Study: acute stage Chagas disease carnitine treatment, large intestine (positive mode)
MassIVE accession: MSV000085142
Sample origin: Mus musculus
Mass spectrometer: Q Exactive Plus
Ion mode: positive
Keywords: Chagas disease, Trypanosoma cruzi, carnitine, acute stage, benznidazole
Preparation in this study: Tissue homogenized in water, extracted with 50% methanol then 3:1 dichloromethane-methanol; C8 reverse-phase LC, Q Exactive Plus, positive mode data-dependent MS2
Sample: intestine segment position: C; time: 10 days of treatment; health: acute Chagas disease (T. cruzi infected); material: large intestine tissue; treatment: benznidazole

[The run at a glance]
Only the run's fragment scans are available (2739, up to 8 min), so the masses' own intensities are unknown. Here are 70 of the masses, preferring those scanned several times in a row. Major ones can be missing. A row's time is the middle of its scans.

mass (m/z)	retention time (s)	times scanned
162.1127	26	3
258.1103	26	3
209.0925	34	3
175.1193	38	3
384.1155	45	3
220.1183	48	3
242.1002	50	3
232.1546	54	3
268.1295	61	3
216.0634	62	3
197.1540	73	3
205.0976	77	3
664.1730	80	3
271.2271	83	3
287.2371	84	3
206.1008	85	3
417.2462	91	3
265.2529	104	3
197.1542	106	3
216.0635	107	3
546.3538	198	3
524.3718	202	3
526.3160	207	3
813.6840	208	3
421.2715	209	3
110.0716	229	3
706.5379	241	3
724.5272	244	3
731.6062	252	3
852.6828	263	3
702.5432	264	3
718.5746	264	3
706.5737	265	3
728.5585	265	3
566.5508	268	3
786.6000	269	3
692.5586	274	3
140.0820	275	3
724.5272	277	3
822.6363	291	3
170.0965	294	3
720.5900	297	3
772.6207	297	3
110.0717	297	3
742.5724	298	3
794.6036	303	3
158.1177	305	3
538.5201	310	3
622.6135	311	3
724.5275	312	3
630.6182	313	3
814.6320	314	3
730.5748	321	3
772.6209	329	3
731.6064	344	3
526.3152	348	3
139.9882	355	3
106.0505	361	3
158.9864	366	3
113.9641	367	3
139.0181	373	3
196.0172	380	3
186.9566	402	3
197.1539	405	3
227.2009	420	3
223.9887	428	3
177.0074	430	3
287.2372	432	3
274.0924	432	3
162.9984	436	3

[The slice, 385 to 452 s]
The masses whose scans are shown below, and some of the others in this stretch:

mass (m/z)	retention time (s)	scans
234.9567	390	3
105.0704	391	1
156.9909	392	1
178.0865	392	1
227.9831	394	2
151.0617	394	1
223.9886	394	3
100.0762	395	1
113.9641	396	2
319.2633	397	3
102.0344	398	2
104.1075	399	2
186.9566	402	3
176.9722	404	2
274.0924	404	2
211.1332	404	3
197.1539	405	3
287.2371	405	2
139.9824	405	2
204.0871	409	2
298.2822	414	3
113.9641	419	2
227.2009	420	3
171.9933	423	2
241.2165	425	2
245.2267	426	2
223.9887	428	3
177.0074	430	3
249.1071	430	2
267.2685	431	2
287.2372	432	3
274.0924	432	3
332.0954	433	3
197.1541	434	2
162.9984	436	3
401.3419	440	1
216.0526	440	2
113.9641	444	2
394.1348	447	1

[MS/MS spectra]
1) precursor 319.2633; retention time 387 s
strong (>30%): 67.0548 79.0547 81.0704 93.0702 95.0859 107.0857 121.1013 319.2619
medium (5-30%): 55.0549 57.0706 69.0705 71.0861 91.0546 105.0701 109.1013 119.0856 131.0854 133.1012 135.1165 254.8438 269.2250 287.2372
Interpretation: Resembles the [M+H-H2O]+ spectrum of FA 20:3;O (m/z 305.2475); the precursor differs by +CH2. That gives C21H35O2+. Likely change: one more CH2 (methylated form or homolog). The formula is firmer than the structure.
Assigned peaks: 55.0549 C4H7+ | 57.0706 C4H9+ | 67.0548 C5H7+ | 69.0705 C5H9+ | 71.0861 C5H11+ | 79.0547 C6H7+ | 81.0704 C6H9+ | 91.0546 C7H7+ | 93.0702 C7H9+ | 95.0859 C7H11+ | 105.0701 C8H9+ | 107.0857 C8H11+ | 109.1013 C8H13+ | 119.0856 C9H11+ | 121.1013 C9H13+ | 131.0854 C10H11+ | 133.1012 C10H13+ | 135.1165 C10H15+ | 287.2372 C20H31O+ | 319.2619 C21H35O2+ (precursor)

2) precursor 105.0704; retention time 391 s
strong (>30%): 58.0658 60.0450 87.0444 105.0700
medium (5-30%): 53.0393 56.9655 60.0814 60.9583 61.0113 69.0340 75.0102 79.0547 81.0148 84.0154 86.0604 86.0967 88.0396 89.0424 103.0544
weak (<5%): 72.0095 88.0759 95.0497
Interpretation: Best ion formula, uncertain: C8H9+. May be an in-source fragment. Much of the strong signal is not assigned to this ion.

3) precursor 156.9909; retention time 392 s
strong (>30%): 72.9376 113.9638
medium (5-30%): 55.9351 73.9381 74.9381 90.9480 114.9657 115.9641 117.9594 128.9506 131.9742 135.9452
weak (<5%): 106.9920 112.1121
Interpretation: Likely inorganic or metal-containing ion. Estimated probability 0.80.

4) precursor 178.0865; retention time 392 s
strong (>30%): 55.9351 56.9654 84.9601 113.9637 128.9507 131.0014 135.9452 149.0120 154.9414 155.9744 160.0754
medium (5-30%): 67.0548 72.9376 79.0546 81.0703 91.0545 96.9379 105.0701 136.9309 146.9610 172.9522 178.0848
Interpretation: Best ion formula, uncertain: C10H12NO2+. This scan alone may not settle the call. Much of the strong signal is not assigned to this ion.

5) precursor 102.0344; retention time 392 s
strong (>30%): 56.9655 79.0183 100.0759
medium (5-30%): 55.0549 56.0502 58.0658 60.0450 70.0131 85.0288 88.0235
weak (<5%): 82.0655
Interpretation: No confident formula. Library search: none.

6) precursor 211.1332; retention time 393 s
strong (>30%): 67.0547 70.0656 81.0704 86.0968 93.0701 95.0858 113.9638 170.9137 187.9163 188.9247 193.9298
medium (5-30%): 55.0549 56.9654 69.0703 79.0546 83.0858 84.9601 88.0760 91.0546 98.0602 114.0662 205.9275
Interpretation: Fragments with one fitting formula: 95.0858 C7H11+, 93.0701 C7H9+, 91.0546 C7H7+, 88.0760 C4H10NO+, 86.0968 C5H12N+, 83.0858 C6H11+, 81.0704 C6H9+, 79.0546 C6H7+, 69.0703 C5H9+, 67.0547 C5H7+, 55.0549 C4H7+. No confident formula. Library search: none.

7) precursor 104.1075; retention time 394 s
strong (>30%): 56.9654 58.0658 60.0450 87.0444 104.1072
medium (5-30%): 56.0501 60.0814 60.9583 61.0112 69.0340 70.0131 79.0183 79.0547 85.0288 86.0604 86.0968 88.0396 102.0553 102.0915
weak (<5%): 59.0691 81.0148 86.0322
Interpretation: Best ion formula, uncertain: C5H14NO+. Estimated probability 0.83.
Assigned peaks: 56.0501 C3H6N+ | 58.0658 C3H8N+ | 60.0450 C2H6NO+ | 60.0814 C3H10N+ | 86.0968 C5H12N+ | 104.1072 C5H14NO+ (precursor)

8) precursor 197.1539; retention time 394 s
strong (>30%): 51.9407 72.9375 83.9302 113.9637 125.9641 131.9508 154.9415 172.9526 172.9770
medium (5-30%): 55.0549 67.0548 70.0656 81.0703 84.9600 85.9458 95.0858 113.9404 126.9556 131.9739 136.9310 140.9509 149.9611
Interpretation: Fragments with one fitting formula: 95.0858 C7H11+, 81.0703 C6H9+, 67.0548 C5H7+, 55.0549 C4H7+. No confident formula. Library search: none.

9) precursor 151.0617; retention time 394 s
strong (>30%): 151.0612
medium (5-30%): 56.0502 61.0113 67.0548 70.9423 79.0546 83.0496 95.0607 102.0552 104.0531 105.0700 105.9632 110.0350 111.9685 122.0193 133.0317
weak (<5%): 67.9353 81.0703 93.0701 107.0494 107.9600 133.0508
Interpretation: Best ion formula, uncertain: C6H7N4O+.

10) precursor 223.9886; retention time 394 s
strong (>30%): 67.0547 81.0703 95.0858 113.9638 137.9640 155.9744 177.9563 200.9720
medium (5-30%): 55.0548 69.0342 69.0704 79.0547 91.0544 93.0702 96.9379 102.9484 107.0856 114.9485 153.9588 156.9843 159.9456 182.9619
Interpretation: Likely inorganic or metal-containing ion. This scan alone may not settle the call. Estimated probability 0.78.

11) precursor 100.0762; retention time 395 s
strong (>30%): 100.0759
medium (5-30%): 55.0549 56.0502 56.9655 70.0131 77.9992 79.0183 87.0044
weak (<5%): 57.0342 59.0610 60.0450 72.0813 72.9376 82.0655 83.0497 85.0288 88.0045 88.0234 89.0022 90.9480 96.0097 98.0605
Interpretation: Likely formula C5H9NO ([M+H]+, ion C5H10NO+).

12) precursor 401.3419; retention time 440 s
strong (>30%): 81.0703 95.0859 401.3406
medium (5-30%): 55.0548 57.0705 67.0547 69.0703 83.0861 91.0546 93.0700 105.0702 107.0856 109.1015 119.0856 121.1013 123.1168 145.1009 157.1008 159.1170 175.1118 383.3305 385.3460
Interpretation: Tentative: 7-Oxocholesterol (C27H44O2, [M+H]+), CC(C)CCCC(C)C1CCC2C3C(=O)C=C4CC(O)CCC4(C)C3CCC12C, or a close isomer. Class: Lipids and lipid-like molecules > Steroids and steroid derivatives.
Assigned peaks: 55.0548 C4H7+ | 57.0705 C4H9+ | 67.0547 C5H7+ | 69.0703 C5H9+ | 81.0703 C6H9+ | 83.0861 C6H11+ | 91.0546 C7H7+ | 93.0700 C7H9+ | 95.0859 C7H11+ | 105.0702 C8H9+ | 107.0856 C8H11+ | 109.1015 C8H13+ | 119.0856 C9H11+ | 121.1013 C9H13+ | 123.1168 C9H15+ | 145.1009 C11H13+ | 157.1008 C12H13+ | 159.1170 C12H15+ | 175.1118 C12H15O+ | 383.3305 C27H43O+ | 401.3406 C27H45O2+ (precursor)

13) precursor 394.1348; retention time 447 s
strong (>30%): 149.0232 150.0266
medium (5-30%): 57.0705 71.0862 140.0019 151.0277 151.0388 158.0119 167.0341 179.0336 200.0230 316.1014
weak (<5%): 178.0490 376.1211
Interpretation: Composition C15H24NO11+; not identified further. Estimated probability 0.93.
Assigned peaks: 57.0705 C4H9+ | 71.0862 C5H11+ | 149.0232 C8H5O3+ | 151.0388 C8H7O3+ | 167.0341 C8H7O4+ | 179.0336 C9H7O4+

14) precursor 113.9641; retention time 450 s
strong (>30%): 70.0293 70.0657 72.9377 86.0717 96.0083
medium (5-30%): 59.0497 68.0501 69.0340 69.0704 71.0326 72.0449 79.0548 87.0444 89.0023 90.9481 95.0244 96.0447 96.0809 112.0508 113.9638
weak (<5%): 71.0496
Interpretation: No confident formula. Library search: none.

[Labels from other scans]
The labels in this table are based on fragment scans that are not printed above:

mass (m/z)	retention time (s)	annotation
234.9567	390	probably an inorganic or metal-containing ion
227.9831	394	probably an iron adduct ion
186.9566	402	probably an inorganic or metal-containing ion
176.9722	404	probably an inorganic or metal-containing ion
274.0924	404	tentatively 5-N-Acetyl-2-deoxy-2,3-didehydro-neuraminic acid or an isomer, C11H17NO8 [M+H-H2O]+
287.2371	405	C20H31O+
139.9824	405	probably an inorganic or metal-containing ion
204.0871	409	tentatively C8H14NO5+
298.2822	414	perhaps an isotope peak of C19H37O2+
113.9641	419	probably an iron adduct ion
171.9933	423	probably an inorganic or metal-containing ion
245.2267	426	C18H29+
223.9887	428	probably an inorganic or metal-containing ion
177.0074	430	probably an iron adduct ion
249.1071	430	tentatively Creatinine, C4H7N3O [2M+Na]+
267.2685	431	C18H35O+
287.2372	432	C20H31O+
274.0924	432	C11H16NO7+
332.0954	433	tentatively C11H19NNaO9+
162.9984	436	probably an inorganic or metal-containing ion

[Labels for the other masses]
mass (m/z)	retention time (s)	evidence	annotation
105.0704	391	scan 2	tentatively C8H9+ (the spectrum may be mixed)
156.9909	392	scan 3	probably an inorganic or metal-containing ion
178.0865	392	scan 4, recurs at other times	tentatively C10H12NO2+ (the spectrum may be mixed) (perhaps background, or a peak's tail)
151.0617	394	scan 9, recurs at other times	tentatively C6H7N4O+ (perhaps background, or a peak's tail)
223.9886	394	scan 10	probably an inorganic or metal-containing ion
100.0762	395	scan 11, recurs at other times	probably C5H9NO [M+H]+ (perhaps background, or a peak's tail)
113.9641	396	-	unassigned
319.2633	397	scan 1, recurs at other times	C21H35O2+ (perhaps background, or a peak's tail)
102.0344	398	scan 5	unassigned
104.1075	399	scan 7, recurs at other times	tentatively C5H14NO+ (perhaps background, or a peak's tail)
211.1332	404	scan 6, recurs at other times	unassigned (perhaps background, or a peak's tail)
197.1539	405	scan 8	unassigned
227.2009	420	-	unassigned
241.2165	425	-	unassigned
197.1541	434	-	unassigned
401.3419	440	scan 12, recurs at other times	tentatively 7-Oxocholesterol or an isomer, C27H44O2 [M+H]+ (perhaps background, or a peak's tail)
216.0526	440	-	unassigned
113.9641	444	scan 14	unassigned
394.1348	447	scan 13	C15H24NO11+